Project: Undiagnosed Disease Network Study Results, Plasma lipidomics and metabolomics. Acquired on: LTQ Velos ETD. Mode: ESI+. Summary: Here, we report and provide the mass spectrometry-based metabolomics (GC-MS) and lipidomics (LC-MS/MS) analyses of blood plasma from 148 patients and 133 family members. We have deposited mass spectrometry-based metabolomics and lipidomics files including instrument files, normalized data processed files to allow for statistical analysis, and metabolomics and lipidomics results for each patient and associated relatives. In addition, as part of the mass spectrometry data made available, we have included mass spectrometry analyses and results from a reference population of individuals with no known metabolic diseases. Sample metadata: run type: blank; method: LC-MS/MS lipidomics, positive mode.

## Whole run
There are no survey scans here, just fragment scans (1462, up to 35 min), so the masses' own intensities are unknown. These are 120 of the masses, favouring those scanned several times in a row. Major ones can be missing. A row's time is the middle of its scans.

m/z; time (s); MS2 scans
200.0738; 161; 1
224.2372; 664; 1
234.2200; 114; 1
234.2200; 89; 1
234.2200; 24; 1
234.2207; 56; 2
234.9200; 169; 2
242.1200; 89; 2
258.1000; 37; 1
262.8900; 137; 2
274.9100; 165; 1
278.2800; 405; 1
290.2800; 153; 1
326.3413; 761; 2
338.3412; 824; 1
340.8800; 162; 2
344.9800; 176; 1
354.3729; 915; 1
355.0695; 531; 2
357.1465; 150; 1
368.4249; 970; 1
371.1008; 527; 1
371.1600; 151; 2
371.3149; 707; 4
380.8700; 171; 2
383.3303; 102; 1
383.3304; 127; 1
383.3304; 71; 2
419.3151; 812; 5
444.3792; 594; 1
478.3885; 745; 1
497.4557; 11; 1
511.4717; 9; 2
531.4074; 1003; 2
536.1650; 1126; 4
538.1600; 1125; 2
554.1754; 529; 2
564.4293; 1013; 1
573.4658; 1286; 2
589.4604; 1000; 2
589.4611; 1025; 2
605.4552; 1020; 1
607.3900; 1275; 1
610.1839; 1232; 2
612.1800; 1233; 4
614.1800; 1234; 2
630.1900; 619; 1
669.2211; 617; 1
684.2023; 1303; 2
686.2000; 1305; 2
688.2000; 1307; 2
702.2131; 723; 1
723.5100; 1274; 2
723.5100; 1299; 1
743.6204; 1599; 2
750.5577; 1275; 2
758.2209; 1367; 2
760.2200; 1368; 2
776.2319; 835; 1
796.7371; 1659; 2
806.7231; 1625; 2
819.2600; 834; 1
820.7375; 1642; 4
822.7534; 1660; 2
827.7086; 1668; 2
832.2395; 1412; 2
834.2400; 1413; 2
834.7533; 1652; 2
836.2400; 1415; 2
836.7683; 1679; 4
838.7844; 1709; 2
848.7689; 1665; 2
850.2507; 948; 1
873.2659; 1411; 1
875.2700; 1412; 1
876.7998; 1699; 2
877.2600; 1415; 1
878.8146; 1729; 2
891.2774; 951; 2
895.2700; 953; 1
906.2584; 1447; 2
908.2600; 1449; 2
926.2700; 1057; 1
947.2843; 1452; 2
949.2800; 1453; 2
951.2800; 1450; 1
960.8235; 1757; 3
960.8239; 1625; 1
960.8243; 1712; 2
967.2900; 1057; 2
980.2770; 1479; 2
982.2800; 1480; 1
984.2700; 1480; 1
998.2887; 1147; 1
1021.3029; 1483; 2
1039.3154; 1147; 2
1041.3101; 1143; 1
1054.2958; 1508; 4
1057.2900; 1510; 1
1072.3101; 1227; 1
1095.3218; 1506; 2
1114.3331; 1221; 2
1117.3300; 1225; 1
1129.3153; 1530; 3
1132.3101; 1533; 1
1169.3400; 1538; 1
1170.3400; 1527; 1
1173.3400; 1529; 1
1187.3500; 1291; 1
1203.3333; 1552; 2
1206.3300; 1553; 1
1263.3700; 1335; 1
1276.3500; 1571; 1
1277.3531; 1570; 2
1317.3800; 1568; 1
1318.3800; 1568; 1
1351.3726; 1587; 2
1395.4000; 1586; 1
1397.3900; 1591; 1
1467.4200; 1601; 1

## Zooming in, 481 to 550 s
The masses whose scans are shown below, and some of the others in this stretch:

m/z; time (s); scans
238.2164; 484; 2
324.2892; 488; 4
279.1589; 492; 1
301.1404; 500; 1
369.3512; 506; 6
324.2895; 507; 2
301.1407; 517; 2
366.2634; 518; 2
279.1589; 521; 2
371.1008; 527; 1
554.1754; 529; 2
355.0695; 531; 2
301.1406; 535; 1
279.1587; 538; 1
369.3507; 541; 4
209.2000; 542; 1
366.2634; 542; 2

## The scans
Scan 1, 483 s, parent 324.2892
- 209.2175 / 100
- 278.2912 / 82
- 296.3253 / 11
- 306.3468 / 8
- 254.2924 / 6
Composition C20H38NO2+; not identified further. This scan alone may not settle the call. Some main peaks are unassigned, so the spectrum may be mixed.

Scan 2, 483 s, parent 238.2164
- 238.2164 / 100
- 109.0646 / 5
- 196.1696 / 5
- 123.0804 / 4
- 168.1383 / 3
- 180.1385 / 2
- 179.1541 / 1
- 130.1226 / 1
Ion C15H28NO+, likely [M+H]+ of C15H27NO; structure open.
Assigned peaks: 109.0646 C7H9O+; 123.0804 C8H11O+; 130.1226 C7H16NO+; 168.1383 C10H18NO+ loss of C5H10; 180.1385 C11H18NO+ loss of C4H10; 196.1696 C12H22NO+ loss of C3H6; 238.2164 precursor

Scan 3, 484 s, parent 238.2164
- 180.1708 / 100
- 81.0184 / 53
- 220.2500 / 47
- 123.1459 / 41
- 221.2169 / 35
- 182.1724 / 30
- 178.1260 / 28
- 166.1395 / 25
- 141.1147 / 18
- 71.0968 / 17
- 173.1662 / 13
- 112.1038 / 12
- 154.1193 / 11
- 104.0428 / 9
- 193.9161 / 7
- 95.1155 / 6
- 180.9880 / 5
Composition C15H28NO+; not identified further. This scan alone may not settle the call. Some main peaks are unassigned, so the spectrum may be mixed.

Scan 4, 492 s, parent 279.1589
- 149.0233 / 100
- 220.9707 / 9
Ion C16H23O4+, likely [M+H]+ of C16H22O4; structure open.
Assigned peaks: 149.0233 C8H5O3+
Structure candidates for C16H22O4 [M+H]+, most likely first: Octyl hydrogen phthalate, CCCCCCCCOC(=O)c1ccccc1C(=O)O (0.28); Diisobutyl phthalate, CC(C)COC(=O)c1ccccc1C(=O)OCC(C)C (0.06); Dibutyl phthalate, CCCCOC(=O)c1ccccc1C(=O)OCCCC (0.05); none of these (0.61)

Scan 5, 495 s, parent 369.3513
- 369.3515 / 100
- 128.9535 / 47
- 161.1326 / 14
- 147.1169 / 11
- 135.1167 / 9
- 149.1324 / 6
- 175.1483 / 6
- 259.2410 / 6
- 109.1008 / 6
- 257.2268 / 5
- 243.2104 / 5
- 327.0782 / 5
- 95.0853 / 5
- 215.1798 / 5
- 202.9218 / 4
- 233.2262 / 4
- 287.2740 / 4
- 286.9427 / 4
Tentatively Cholesterol, CC(C)CCCC(C)C1CCC2C3CC=C4CC(O)CCC4(C)C3CCC12C (C27H46O, [M+H-H2O]+). Likely class: Steroids and steroid derivatives.
Assigned peaks: 95.0853 C7H11+; 109.1008 C8H13+; 135.1167 C10H15+; 147.1169 C11H15+; 149.1324 C11H17+; 161.1326 C12H17+; 175.1483 C13H19+; 215.1798 C16H23+; 233.2262 C17H29+; 243.2104 C18H27+; 257.2268 C19H29+; 259.2410 C19H31+; 287.2740 C21H35+ loss of C6H10; 369.3515 precursor
Structure candidates for C27H46O [M+H-H2O]+, most likely first: Cholesterol, CC(C)CCCC(C)C1CCC2C3CC=C4CC(O)CCC4(C)C3CCC12C (0.58); none of these (0.42)

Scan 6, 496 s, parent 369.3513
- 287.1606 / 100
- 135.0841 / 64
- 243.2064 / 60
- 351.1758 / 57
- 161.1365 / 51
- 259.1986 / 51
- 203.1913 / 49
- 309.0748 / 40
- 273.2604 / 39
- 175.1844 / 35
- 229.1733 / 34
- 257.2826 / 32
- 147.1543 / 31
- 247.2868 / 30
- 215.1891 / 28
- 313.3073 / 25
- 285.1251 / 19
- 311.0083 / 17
Composition C27H45+; not identified further. This scan alone may not settle the call. Some main peaks are unassigned, so the spectrum may be mixed.

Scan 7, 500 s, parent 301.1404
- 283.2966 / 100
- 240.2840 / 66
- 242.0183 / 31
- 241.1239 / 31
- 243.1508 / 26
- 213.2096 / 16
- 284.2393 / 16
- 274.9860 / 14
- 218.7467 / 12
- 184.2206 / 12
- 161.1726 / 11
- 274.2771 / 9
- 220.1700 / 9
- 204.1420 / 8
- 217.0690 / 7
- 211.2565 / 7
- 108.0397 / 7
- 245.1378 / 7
Composition C16H22NaO4+; not identified further. Another ion of the same compound would help confirm this. Some main peaks are unassigned, so the spectrum may be mixed.

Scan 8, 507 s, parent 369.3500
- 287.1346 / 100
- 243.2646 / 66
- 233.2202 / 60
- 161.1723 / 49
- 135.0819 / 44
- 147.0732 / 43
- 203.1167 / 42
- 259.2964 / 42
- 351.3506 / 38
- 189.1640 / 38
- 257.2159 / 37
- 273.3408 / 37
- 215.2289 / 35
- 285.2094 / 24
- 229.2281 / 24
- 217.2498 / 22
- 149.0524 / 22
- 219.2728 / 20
Tentative composition C27H45+. This scan alone may not settle the call. Some main peaks are unassigned, so the spectrum may be mixed.

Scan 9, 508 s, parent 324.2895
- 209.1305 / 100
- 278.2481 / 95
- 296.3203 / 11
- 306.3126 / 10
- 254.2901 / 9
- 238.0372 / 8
Composition C20H38NO2+; not identified further. This scan alone may not settle the call. Some main peaks are unassigned, so the spectrum may be mixed.

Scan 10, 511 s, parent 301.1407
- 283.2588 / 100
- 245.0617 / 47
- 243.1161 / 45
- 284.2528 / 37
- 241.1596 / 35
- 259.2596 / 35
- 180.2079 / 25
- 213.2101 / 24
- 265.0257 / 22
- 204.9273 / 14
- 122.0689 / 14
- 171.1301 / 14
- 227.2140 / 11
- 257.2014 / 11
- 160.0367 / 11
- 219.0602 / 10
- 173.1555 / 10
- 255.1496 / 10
Tentative composition C16H22NaO4+. Another ion of the same compound would help confirm this. Some main peaks are unassigned, so the spectrum may be mixed.

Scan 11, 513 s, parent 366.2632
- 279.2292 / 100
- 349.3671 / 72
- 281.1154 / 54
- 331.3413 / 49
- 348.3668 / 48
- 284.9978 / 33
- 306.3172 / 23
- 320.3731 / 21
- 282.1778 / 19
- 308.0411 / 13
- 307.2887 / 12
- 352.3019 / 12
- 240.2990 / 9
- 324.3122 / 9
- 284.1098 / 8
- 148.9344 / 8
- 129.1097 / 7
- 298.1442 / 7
Tentative composition C21H36NO4+. Some main peaks are unassigned, so the spectrum may be mixed.

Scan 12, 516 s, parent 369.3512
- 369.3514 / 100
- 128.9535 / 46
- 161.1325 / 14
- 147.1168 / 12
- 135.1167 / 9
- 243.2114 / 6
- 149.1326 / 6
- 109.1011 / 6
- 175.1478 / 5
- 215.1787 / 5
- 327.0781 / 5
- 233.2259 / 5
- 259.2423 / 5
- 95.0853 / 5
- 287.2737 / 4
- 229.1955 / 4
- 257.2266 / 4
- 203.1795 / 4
Tentatively Cholesterol, CC(C)CCCC(C)C1CCC2C3CC=C4CC(O)CCC4(C)C3CCC12C (C27H46O, [M+H-H2O]+). Likely class: Steroids and steroid derivatives.
Assigned peaks: 95.0853 C7H11+; 109.1011 C8H13+; 135.1167 C10H15+; 147.1168 C11H15+; 149.1326 C11H17+; 161.1325 C12H17+; 175.1478 C13H19+; 203.1795 C15H23+; 215.1787 C16H23+; 229.1955 C17H25+; 233.2259 C17H29+; 243.2114 C18H27+; 257.2266 C19H29+; 259.2423 C19H31+; 287.2737 C21H35+ loss of C6H10; 369.3514 precursor
Structure candidates for C27H46O [M+H-H2O]+, most likely first: Cholesterol, CC(C)CCCC(C)C1CCC2C3CC=C4CC(O)CCC4(C)C3CCC12C (0.58); none of these (0.42)

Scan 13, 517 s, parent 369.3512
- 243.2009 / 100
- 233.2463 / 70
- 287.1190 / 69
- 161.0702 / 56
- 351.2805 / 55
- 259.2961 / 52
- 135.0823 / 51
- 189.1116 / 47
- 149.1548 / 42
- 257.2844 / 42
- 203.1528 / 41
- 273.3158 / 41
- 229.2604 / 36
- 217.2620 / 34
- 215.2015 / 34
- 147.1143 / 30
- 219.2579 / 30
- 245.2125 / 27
Composition C27H45+; not identified further. This scan alone may not settle the call. Some main peaks are unassigned, so the spectrum may be mixed.

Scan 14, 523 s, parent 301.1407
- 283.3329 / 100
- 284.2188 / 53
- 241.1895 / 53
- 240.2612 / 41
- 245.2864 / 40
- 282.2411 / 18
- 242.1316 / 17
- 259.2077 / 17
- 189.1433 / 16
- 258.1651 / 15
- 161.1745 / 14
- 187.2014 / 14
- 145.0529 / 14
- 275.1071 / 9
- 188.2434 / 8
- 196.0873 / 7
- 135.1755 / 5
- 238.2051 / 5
Composition C16H22NaO4+; not identified further. Another ion of the same compound would help confirm this. Some main peaks are unassigned, so the spectrum may be mixed.

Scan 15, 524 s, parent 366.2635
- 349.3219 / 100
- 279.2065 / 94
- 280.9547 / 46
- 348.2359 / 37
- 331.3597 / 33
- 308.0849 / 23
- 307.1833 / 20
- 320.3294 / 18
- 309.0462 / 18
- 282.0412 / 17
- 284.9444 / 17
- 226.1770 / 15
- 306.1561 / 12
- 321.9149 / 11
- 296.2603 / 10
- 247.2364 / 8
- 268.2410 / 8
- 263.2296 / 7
Tentative composition C21H36NO4+. This scan alone may not settle the call. Some main peaks are unassigned, so the spectrum may be mixed.

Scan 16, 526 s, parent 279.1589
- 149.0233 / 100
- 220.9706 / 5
Ion C16H23O4+, likely [M+H]+ of C16H22O4; structure open. Likely class: Benzene and substituted derivatives.
Assigned peaks: 149.0233 C8H5O3+

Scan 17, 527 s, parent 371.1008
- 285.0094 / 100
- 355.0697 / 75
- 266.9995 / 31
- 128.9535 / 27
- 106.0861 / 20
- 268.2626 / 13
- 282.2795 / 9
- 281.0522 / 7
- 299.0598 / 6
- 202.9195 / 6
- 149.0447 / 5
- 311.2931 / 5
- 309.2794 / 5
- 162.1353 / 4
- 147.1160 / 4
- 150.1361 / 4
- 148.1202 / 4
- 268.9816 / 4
Likely siloxane background ion.

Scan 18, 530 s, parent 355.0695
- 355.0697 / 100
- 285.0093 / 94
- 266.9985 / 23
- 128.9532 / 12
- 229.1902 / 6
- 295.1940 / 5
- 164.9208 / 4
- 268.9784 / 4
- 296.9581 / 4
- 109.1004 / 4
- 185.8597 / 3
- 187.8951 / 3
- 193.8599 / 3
Likely siloxane background ion.

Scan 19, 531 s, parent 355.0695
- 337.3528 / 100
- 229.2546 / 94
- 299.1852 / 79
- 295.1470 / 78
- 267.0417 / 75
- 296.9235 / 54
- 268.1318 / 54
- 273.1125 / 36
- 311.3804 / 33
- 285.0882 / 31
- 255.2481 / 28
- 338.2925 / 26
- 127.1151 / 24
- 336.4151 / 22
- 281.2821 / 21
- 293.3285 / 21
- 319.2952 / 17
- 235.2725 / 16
Likely siloxane background ion. This scan alone may not settle the call.

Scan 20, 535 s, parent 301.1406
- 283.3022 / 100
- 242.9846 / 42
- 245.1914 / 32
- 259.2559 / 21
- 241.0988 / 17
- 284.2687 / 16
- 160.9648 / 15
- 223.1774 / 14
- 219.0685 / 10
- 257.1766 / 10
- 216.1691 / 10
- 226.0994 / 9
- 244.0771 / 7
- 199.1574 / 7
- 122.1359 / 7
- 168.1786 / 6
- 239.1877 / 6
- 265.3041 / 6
Tentative composition C16H22NaO4+. This scan alone may not settle the call. Some main peaks are unassigned, so the spectrum may be mixed.

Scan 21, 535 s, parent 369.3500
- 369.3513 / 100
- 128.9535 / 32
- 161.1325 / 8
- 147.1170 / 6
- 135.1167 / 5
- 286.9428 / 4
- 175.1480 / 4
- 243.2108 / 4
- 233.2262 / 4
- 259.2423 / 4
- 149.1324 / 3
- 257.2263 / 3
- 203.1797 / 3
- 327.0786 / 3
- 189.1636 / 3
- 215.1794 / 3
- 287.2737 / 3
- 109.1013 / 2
Tentatively Cholesterol, CC(C)CCCC(C)C1CCC2C3CC=C4CC(O)CCC4(C)C3CCC12C (C27H46O, [M+H-H2O]+).
Assigned peaks: 109.1013 C8H13+; 135.1167 C10H15+; 147.1170 C11H15+; 149.1324 C11H17+; 161.1325 C12H17+; 175.1480 C13H19+; 189.1636 C14H21+; 203.1797 C15H23+; 215.1794 C16H23+; 233.2262 C17H29+; 243.2108 C18H27+; 257.2263 C19H29+; 259.2423 C19H31+; 287.2737 C21H35+ loss of C6H10; 369.3513 precursor
Structure candidates for C27H46O [M+H-H2O]+, most likely first: Cholesterol, CC(C)CCCC(C)C1CCC2C3CC=C4CC(O)CCC4(C)C3CCC12C (0.57); none of these (0.43)

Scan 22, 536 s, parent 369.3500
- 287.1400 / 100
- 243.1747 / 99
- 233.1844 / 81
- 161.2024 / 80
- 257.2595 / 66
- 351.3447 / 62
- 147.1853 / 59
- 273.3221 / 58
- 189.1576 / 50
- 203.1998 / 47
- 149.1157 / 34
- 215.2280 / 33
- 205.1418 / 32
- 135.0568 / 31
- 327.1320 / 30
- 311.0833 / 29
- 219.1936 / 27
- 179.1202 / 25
Composition C27H45+; not identified further. This scan alone may not settle the call. Some main peaks are unassigned, so the spectrum may be mixed.

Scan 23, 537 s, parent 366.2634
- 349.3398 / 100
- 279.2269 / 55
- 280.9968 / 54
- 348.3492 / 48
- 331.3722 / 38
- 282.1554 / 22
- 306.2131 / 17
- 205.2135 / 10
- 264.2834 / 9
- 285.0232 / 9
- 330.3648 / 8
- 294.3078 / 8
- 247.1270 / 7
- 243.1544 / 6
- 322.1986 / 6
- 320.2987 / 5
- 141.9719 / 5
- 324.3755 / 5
Tentative composition C21H36NO4+. This scan alone may not settle the call. Some main peaks are unassigned, so the spectrum may be mixed.

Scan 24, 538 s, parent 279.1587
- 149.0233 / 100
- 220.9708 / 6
Ion C16H23O4+, likely [M+H]+ of C16H22O4; structure open.
Assigned peaks: 149.0233 C8H5O3+

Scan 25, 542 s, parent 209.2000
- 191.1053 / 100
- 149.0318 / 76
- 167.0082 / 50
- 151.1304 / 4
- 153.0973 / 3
Tentative composition C13H25N2+. This scan alone may not settle the call. Some main peaks are unassigned, so the spectrum may be mixed.

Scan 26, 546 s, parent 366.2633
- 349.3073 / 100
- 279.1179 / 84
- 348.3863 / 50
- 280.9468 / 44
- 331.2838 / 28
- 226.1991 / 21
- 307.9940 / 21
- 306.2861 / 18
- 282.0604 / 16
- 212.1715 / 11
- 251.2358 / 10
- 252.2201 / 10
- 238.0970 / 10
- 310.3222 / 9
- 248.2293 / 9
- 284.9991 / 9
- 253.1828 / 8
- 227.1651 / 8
Tentative composition C21H36NO4+. This scan alone may not settle the call. Some main peaks are unassigned, so the spectrum may be mixed.

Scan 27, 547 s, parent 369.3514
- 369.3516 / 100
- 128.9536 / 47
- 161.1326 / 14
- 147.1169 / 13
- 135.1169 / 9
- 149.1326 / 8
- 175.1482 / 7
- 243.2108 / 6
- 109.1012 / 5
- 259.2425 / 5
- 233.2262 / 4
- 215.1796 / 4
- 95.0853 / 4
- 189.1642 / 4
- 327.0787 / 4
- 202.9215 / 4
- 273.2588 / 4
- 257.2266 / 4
Tentatively Cholesterol, CC(C)CCCC(C)C1CCC2C3CC=C4CC(O)CCC4(C)C3CCC12C (C27H46O, [M+H-H2O]+).
Assigned peaks: 95.0853 C7H11+; 109.1012 C8H13+; 135.1169 C10H15+; 147.1169 C11H15+; 149.1326 C11H17+; 161.1326 C12H17+; 175.1482 C13H19+; 189.1642 C14H21+; 215.1796 C16H23+; 233.2262 C17H29+; 243.2108 C18H27+; 257.2266 C19H29+; 259.2425 C19H31+; 273.2588 C20H33+ loss of C7H12; 369.3516 precursor
Structure candidates for C27H46O [M+H-H2O]+, most likely first: Cholesterol, CC(C)CCCC(C)C1CCC2C3CC=C4CC(O)CCC4(C)C3CCC12C (0.58); none of these (0.42)

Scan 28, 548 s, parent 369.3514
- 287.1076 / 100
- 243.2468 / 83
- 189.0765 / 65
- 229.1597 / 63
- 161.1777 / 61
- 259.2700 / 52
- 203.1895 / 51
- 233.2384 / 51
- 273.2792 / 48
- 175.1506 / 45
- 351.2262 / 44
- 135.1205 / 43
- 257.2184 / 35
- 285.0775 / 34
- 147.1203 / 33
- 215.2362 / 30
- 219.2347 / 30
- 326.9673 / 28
Composition C27H45+; not identified further. This scan alone may not settle the call. Some main peaks are unassigned, so the spectrum may be mixed.

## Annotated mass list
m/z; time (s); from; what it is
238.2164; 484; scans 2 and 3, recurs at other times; probably C15H27NO [M+H]+ (perhaps background, or a peak's tail)
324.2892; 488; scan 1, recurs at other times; probably C20H38NO2+ (the spectrum may be mixed) (perhaps background, or a peak's tail)
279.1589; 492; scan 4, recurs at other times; probably C16H22O4 [M+H]+ (perhaps background, or a peak's tail)
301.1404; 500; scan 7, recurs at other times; probably C16H22NaO4+ (the spectrum may be mixed) (perhaps background, or a peak's tail)
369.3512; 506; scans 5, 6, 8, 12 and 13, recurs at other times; tentatively Cholesterol, C27H46O [M+H-H2O]+ (perhaps background, or a peak's tail)
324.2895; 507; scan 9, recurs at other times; probably C20H38NO2+ (the spectrum may be mixed) (perhaps background, or a peak's tail)
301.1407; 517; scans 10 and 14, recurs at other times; tentatively C16H22NaO4+ (the spectrum may be mixed) (perhaps background, or a peak's tail)
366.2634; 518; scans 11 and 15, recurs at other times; tentatively C21H36NO4+ (the spectrum may be mixed) (perhaps background, or a peak's tail)
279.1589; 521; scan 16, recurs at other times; probably C16H22O4 [M+H]+ (perhaps background, or a peak's tail)
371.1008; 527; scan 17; probably a siloxane background ion
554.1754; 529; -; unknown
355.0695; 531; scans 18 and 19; probably a siloxane background ion
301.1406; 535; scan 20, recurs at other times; tentatively C16H22NaO4+ (the spectrum may be mixed) (perhaps background, or a peak's tail)
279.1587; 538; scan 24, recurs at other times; probably C16H22O4 [M+H]+ (perhaps background, or a peak's tail)
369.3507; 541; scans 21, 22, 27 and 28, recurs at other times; tentatively Cholesterol, C27H46O [M+H-H2O]+ (perhaps background, or a peak's tail)
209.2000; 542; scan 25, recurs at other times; tentatively C13H25N2+ (the spectrum may be mixed) (perhaps background, or a peak's tail)
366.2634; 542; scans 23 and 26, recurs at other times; tentatively C21H36NO4+ (the spectrum may be mixed) (perhaps background, or a peak's tail)